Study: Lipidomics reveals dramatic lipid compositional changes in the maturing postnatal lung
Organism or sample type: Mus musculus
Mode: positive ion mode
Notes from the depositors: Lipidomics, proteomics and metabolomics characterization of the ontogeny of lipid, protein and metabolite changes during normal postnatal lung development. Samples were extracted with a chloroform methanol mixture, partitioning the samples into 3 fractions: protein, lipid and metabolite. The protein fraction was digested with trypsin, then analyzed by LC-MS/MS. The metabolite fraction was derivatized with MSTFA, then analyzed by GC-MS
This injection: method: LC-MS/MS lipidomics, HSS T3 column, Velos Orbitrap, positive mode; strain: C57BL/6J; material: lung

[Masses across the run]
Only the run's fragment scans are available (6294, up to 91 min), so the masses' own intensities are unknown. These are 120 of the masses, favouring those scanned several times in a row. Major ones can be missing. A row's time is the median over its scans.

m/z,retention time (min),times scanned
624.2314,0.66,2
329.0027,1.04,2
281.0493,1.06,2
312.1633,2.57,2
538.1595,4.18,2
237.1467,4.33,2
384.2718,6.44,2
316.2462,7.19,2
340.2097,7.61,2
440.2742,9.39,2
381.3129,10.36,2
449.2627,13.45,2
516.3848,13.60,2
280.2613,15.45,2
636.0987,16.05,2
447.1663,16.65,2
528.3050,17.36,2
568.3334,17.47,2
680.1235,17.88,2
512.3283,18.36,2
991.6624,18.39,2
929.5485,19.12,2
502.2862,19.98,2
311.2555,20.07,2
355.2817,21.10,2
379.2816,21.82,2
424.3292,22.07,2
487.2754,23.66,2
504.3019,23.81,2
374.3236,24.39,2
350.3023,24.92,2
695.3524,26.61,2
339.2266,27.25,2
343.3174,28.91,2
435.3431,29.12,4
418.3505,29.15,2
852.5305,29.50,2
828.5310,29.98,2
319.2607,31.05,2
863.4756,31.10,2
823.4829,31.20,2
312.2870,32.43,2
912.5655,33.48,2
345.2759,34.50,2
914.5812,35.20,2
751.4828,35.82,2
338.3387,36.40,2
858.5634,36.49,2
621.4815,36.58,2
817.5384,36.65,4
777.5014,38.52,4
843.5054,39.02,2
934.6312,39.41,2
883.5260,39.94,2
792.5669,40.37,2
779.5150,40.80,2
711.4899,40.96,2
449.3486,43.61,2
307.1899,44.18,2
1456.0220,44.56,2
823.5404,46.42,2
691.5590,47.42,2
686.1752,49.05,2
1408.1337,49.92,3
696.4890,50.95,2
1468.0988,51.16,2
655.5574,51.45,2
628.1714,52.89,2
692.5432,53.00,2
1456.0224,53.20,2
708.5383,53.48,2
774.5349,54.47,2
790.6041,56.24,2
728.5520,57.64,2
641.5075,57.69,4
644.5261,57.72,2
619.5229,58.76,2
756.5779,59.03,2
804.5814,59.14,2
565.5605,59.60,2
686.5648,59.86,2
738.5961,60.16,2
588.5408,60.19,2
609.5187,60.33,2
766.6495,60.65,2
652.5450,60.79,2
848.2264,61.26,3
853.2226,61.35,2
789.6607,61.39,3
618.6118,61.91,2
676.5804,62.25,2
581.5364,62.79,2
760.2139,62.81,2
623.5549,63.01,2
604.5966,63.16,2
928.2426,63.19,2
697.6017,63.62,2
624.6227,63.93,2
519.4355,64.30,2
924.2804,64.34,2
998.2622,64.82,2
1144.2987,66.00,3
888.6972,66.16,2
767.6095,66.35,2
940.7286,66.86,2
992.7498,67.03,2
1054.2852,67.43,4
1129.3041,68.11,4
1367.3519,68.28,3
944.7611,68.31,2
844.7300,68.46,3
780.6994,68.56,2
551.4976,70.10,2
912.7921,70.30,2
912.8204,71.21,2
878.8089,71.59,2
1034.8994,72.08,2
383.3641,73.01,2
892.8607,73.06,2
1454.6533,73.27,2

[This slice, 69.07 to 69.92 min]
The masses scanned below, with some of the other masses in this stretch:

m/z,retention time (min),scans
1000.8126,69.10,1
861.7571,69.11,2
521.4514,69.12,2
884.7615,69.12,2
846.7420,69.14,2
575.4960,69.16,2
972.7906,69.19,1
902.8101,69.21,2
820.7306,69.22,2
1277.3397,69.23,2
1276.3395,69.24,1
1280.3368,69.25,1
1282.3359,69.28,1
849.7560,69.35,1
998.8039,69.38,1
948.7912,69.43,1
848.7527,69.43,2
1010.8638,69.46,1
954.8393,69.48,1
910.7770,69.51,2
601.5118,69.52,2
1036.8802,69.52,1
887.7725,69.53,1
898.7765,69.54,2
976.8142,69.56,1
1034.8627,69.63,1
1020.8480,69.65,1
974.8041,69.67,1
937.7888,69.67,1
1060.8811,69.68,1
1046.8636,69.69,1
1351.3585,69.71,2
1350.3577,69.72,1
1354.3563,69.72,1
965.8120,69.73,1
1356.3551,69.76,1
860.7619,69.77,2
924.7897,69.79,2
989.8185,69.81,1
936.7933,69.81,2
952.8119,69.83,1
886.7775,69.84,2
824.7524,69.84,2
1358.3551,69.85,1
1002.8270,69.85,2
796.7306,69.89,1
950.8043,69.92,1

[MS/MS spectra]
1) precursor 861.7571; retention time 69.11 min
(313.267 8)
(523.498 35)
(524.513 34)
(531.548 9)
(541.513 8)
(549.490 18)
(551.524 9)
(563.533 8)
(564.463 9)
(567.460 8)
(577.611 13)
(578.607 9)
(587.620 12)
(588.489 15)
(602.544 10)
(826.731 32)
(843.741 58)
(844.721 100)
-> Tentative composition C53H101N2O6+. Another ion of the same compound would help confirm this.

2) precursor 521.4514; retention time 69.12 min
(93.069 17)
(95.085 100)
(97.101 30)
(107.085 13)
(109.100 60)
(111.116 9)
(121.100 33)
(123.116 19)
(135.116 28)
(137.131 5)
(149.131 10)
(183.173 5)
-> Ion formula C33H61O4+; adduct and structure open. Estimated probability 1.00.
Fragment ions: 183.173: C12H23O+ | 149.131: C11H17+ | 137.131: C10H17+ | 135.116: C10H15+ | 123.116: C9H15+ | 121.100: C9H13+ | 111.116: C8H15+ | 109.100: C8H13+ | 107.085: C8H11+ | 97.101: C7H13+ | 95.085: C7H11+ | 93.069: C7H9+

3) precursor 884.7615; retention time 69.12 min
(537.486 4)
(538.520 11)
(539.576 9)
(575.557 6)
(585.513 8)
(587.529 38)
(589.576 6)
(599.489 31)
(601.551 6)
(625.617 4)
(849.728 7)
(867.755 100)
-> Tentative composition C56H102NO6+. Much of the strong signal is not assigned to this ion.

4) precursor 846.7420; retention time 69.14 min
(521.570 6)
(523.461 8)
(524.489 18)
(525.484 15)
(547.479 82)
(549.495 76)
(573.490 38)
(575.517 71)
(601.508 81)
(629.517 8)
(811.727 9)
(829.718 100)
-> Tentative composition C53H98NO6+. What was isolated is the M+2 isotope of that ion.

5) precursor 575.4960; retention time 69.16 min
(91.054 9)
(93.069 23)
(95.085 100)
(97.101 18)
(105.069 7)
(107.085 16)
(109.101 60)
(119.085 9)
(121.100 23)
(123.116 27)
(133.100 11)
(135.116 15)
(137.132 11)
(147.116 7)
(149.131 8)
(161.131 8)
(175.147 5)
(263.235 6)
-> C37H67O4+; most likely C37H68O5 as [M+H-H2O]+. No structure assigned. Estimated probability 0.94.
Fragment ions: 263.235: C18H31O+ | 175.147: C13H19+ | 161.131: C12H17+ | 149.131: C11H17+ | 147.116: C11H15+ | 137.132: C10H17+ | 135.116: C10H15+ | 133.100: C10H13+ | 123.116: C9H15+ | 121.100: C9H13+ | 119.085: C9H11+ | 109.101: C8H13+ | 107.085: C8H11+ | 105.069: C8H9+ | 97.101: C7H13+ | 95.085: C7H11+ | 93.069: C7H9+ | 91.054: C7H7+

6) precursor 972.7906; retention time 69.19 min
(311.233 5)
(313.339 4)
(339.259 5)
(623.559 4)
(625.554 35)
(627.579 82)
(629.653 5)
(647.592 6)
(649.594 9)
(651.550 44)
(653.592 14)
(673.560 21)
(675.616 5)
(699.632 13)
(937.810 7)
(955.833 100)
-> Tentative composition C63H106NO6+.

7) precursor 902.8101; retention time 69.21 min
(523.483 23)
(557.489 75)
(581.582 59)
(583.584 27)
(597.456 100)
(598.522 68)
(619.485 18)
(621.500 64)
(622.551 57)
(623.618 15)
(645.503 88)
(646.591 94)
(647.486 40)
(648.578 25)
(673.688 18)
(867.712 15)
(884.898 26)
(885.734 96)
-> Tentative composition C57H108NO6+.

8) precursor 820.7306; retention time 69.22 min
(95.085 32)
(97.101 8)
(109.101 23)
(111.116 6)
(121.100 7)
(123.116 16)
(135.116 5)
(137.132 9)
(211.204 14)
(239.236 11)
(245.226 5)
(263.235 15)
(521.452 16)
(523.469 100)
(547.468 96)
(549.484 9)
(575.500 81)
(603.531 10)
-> [M+NH4]+ of TG 48:2, C51H94O6 (rule-based lipid annotation).
Fragment ions: 603.531: C39H71O4+ | 575.500: C37H67O4+ | 549.484: C35H65O4+ | 547.468: C35H63O4+ | 523.469: C33H63O4+ | 521.452: C33H61O4+ | 263.235: C18H31O+ | 245.226: C18H29+ | 239.236: C16H31O+ | 211.204: C14H27O+ | 137.132: C10H17+ | 135.116: C10H15+ | 123.116: C9H15+ | 121.100: C9H13+ | 111.116: C8H15+ | 109.101: C8H13+ | 97.101: C7H13+ | 95.085: C7H11+

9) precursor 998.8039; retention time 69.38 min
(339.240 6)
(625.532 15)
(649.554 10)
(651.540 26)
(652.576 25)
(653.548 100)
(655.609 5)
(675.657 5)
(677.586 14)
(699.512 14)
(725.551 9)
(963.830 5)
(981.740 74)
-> Tentative composition C65H108NO6+. This scan alone may not settle the call. Estimated probability 0.55.
Fragment ions: 677.586: C49H75N+• | 653.548: C43H73O4+ | 652.576: C47H74N+ | 651.540: C39H73NO6+• | 625.532: C45H69O+

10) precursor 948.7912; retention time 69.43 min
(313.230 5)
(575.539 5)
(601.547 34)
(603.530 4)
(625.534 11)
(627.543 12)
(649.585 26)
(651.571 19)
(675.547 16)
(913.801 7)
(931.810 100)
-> Tentative composition C61H106NO6+. This scan alone may not settle the call.

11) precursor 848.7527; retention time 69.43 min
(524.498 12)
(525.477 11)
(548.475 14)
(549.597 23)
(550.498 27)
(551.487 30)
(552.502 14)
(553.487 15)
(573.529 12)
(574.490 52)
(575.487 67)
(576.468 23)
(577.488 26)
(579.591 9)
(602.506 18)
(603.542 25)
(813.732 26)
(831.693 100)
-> Tentative composition C53H100NO6+. What was isolated is the M+2 isotope of that ion.

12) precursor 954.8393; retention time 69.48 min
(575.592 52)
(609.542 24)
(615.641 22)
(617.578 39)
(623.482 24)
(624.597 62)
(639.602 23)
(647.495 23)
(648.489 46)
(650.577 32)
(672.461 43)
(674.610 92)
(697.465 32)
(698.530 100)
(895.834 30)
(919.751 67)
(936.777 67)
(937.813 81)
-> Ion formula C61H112NO6+; adduct and structure open.

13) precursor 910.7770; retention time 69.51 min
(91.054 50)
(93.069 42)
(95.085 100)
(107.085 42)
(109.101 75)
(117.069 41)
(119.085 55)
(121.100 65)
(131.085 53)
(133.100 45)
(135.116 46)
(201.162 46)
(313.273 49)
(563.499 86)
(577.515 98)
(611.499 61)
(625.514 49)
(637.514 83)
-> [M+NH4]+ of TG 55:6, C58H100O6 (rule-based lipid annotation). Only the total of carbons and double bonds is known.
Fragment ions: 637.514: C42H69O4+ | 625.514: C41H69O4+ | 611.499: C40H67O4+ | 577.515: C37H69O4+ | 563.499: C36H67O4+ | 313.273: C19H37O3+ | 201.162: C15H21+ | 135.116: C10H15+ | 133.100: C10H13+ | 131.085: C10H11+ | 121.100: C9H13+ | 119.085: C9H11+ | 117.069: C9H9+ | 109.101: C8H13+ | 107.085: C8H11+ | 95.085: C7H11+ | 93.069: C7H9+ | 91.054: C7H7+

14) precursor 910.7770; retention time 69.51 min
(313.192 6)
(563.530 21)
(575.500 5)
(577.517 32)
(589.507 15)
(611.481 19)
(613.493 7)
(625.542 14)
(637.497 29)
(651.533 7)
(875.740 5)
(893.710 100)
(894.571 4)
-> Tentative composition C58H104NO6+. Much of the strong signal is not assigned to this ion.

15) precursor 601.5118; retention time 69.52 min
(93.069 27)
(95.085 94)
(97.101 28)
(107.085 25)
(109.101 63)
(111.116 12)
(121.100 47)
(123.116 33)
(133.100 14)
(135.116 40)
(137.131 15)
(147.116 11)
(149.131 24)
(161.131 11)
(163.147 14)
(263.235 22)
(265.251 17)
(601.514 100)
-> C39H69O4+; most likely C39H70O5 as [M+H-H2O]+. No structure assigned. Estimated probability 0.85.
Fragment ions: 601.514: precursor | 265.251: C18H33O+ | 263.235: C18H31O+ | 163.147: C12H19+ | 161.131: C12H17+ | 149.131: C11H17+ | 147.116: C11H15+ | 137.131: C10H17+ | 135.116: C10H15+ | 133.100: C10H13+ | 123.116: C9H15+ | 121.100: C9H13+ | 111.116: C8H15+ | 109.101: C8H13+ | 107.085: C8H11+ | 97.101: C7H13+ | 95.085: C7H11+ | 93.069: C7H9+

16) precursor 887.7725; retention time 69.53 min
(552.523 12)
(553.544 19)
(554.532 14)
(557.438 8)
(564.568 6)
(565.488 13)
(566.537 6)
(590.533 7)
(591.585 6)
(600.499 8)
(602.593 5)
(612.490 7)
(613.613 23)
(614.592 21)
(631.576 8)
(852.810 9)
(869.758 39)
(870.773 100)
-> Tentative composition C55H103N2O6+. Another ion of the same compound would help confirm this. Estimated probability 0.52.
Fragment ions: 870.773: C55H102N2O5+• | 613.613: C42H79NO+• | 591.585: C43H75+ | 590.533: C34H72NO6+ | 564.568: C37H74NO2+ | 553.544: C38H69N2+ | 552.523: C39H68O+•

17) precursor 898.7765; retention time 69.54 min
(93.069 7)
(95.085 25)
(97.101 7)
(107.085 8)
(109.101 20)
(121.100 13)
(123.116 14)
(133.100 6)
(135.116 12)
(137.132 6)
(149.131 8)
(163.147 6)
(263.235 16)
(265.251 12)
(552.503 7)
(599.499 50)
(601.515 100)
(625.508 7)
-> Lipid: TG 54:5 (C57H100O6, [M+NH4]+).
Fragment ions: 601.515: C39H69O4+ | 599.499: C39H67O4+ | 265.251: C18H33O+ | 263.235: C18H31O+ | 163.147: C12H19+ | 149.131: C11H17+ | 137.132: C10H17+ | 135.116: C10H15+ | 133.100: C10H13+ | 123.116: C9H15+ | 121.100: C9H13+ | 109.101: C8H13+ | 107.085: C8H11+ | 97.101: C7H13+ | 95.085: C7H11+ | 93.069: C7H9+

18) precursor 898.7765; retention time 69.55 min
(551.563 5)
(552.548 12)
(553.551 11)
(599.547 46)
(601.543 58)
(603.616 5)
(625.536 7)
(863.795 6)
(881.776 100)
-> Tentative composition C57H104NO6+. This scan alone may not settle the call. Estimated probability 0.90.
Fragment ions: 881.776: C57H103NO5+• | 625.536: C38H73O6+ | 553.551: C36H73O3+ | 552.548: C39H70N+

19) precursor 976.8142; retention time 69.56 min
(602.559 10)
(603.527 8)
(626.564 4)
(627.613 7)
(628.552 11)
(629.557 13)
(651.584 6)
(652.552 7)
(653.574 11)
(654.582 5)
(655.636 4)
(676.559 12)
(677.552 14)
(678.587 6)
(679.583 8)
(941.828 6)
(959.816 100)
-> Tentative composition C63H108NO6+. What was isolated is the M+2 isotope of that ion.

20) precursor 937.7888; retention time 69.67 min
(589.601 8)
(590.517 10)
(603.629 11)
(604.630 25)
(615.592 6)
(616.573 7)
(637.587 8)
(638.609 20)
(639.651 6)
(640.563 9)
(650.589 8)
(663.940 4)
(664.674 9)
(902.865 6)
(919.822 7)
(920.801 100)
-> Tentative composition C59H105N2O6+. Another ion of the same compound would help confirm this.

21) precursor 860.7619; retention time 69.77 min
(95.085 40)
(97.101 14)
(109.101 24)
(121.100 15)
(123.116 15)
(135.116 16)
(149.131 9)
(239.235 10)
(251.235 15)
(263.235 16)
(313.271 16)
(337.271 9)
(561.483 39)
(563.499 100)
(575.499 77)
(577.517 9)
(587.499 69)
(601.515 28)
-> Lipid: TG 51:3 (C54H98O6, [M+NH4]+). Only the total of carbons and double bonds is known.
Fragment ions: 601.515: C39H69O4+ | 587.499: C38H67O4+ | 577.517: C37H69O4+ | 575.499: C37H67O4+ | 563.499: C36H67O4+ | 561.483: C36H65O4+ | 337.271: C21H37O3+ | 313.271: C19H37O3+ | 263.235: C18H31O+ | 251.235: C17H31O+ | 239.235: C16H31O+ | 149.131: C11H17+ | 135.116: C10H15+ | 123.116: C9H15+ | 121.100: C9H13+ | 109.101: C8H13+ | 97.101: C7H13+ | 95.085: C7H11+

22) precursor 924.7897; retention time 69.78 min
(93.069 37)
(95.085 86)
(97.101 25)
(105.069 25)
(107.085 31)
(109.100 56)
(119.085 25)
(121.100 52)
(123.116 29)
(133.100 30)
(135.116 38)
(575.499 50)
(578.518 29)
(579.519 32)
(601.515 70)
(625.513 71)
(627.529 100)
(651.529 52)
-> Ion formula C59H106NO6+; adduct and structure open. Estimated probability 1.00.
Fragment ions: 651.529: C43H71O4+ | 627.529: C41H71O4+ | 625.513: C41H69O4+ | 601.515: C39H69O4+ | 575.499: C37H67O4+ | 135.116: C10H15+ | 133.100: C10H13+ | 123.116: C9H15+ | 121.100: C9H13+ | 119.085: C9H11+ | 109.100: C8H13+ | 107.085: C8H11+ | 105.069: C8H9+ | 97.101: C7H13+ | 95.085: C7H11+ | 93.069: C7H9+

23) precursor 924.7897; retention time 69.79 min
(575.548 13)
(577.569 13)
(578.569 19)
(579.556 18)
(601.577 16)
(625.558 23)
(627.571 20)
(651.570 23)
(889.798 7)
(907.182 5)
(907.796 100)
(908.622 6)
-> Ion formula C59H106NO6+; adduct and structure open. This scan alone may not settle the call. Estimated probability 0.94.
Fragment ions: 907.796: C59H105NO5+• | 601.577: C40H75NO2+• | 577.569: C42H73+

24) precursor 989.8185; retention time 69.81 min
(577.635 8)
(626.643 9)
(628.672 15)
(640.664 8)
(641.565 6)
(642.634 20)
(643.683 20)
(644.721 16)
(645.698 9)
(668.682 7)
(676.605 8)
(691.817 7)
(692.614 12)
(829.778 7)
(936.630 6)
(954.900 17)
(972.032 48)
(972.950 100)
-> Tentative composition C63H109N2O6+. Another ion of the same compound would help confirm this. Much of the strong signal is not assigned to this ion.

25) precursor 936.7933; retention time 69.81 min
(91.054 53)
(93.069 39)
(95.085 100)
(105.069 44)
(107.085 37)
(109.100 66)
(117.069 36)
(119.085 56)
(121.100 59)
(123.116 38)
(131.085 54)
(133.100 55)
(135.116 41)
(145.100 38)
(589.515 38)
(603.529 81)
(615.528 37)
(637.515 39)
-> triacylglycerol; TG 57:7; C60H102O6; [M+NH4]+.
Fragment ions: 637.515: C42H69O4+ | 615.528: C40H71O4+ | 603.529: C39H71O4+ | 589.515: C38H69O4+ | 145.100: C11H13+ | 135.116: C10H15+ | 133.100: C10H13+ | 131.085: C10H11+ | 123.116: C9H15+ | 121.100: C9H13+ | 119.085: C9H11+ | 117.069: C9H9+ | 109.100: C8H13+ | 107.085: C8H11+ | 105.069: C8H9+ | 95.085: C7H11+ | 93.069: C7H9+ | 91.054: C7H7+

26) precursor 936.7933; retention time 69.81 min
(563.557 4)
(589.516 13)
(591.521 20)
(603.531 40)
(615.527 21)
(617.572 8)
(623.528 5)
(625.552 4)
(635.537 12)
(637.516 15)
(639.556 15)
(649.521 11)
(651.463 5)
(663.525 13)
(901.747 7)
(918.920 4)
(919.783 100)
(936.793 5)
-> Level 3: TG 57:7 | C60H102O6 | [M+NH4]+.
Fragment ions: 936.793: precursor | 649.521: C39H71NO6+• | 639.556: C42H73NO3+• | 637.516: C42H69O4+ | 635.537: C43H71O3+ | 625.552: C42H73O3+ | 603.531: C39H71O4+ | 589.516: C38H69O4+

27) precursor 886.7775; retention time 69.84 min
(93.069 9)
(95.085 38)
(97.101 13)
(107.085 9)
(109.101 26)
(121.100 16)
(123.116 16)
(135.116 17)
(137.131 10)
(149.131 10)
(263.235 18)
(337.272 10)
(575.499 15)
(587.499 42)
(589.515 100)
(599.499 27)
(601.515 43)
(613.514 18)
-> triacylglycerol; TG 53:4; C56H100O6; [M+NH4]+.
Fragment ions: 613.514: C40H69O4+ | 601.515: C39H69O4+ | 599.499: C39H67O4+ | 589.515: C38H69O4+ | 587.499: C38H67O4+ | 575.499: C37H67O4+ | 337.272: C21H37O3+ | 263.235: C18H31O+ | 149.131: C11H17+ | 137.131: C10H17+ | 135.116: C10H15+ | 123.116: C9H15+ | 121.100: C9H13+ | 109.101: C8H13+ | 107.085: C8H11+ | 97.101: C7H13+ | 95.085: C7H11+ | 93.069: C7H9+

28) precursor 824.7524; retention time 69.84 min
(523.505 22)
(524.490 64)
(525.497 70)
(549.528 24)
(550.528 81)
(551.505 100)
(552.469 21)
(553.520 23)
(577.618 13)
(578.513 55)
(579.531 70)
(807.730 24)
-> Tentative composition C51H100NO6+. What was isolated is the M+2 isotope of that ion.

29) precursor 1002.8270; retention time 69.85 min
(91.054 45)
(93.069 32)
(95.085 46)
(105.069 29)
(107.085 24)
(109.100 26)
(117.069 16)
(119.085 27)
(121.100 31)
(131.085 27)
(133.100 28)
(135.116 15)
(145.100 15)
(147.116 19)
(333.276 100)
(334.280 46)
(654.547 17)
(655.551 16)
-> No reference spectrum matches. No confident formula. Fragments with one fitting formula: 147.116 C11H15+, 145.100 C11H13+, 135.116 C10H15+, 133.100 C10H13+, 131.085 C10H11+, 121.100 C9H13+, 119.085 C9H11+, 117.069 C9H9+, 109.100 C8H13+, 107.085 C8H11+, 105.069 C8H9+, 95.085 C7H11+, 93.069 C7H9+, 91.054 C7H7+.

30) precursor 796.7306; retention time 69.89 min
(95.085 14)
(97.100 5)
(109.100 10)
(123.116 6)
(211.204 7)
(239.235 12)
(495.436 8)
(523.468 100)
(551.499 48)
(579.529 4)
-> [M+NH4]+ of TG 46:0, C49H94O6 (rule-based lipid annotation). Sum composition; the individual chains are not resolved.
Fragment ions: 579.529: C37H71O4+ | 551.499: C35H67O4+ | 523.468: C33H63O4+ | 495.436: C31H59O4+ | 239.235: C16H31O+ | 211.204: C14H27O+ | 123.116: C9H15+ | 109.100: C8H13+ | 97.100: C7H13+ | 95.085: C7H11+

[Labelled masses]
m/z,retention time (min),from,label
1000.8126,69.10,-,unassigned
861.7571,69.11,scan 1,tentatively C53H101N2O6+
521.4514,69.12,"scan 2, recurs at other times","C33H61O4+ (perhaps background, or a peak's tail)"
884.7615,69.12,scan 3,tentatively C56H102NO6+ (the spectrum may be mixed)
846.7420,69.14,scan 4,perhaps an isotope peak of C53H98NO6+
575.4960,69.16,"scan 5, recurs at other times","probably C37H68O5 [M+H-H2O]+ (perhaps background, or a peak's tail)"
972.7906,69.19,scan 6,tentatively C63H106NO6+
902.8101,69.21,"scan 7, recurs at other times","tentatively C57H108NO6+ (perhaps background, or a peak's tail)"
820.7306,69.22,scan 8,"TG 48:2, C51H94O6 [M+NH4]+"
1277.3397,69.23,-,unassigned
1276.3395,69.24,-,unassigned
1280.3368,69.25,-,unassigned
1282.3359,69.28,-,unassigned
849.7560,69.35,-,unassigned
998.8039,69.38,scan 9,tentatively C65H108NO6+
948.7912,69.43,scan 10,tentatively C61H106NO6+
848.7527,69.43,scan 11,perhaps an isotope peak of C53H100NO6+
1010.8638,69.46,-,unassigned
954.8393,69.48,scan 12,probably C61H112NO6+
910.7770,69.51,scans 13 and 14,"TG 55:6, C58H100O6 [M+NH4]+"
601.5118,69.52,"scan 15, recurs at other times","probably C39H70O5 [M+H-H2O]+ (perhaps background, or a peak's tail)"
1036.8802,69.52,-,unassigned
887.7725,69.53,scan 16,tentatively C55H103N2O6+
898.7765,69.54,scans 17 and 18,"TG 54:5, C57H100O6 [M+NH4]+"
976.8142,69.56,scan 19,perhaps an isotope peak of C63H108NO6+
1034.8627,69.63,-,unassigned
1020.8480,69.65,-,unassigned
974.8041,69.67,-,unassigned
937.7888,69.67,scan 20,tentatively C59H105N2O6+
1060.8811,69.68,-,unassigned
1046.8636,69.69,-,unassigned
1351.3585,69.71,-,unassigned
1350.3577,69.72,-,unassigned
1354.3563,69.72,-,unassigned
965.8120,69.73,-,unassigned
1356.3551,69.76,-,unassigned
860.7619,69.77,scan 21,"TG 51:3, C54H98O6 [M+NH4]+"
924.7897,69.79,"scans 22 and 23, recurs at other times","C59H106NO6+ (perhaps background, or a peak's tail)"
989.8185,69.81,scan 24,tentatively C63H109N2O6+ (the spectrum may be mixed)
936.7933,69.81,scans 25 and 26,"TG 57:7, C60H102O6 [M+NH4]+"
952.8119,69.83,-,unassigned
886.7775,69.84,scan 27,"TG 53:4, C56H100O6 [M+NH4]+"
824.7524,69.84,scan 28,perhaps an isotope peak of C51H100NO6+
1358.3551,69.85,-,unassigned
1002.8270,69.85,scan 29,unassigned
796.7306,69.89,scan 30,"TG 46:0, C49H94O6 [M+NH4]+"
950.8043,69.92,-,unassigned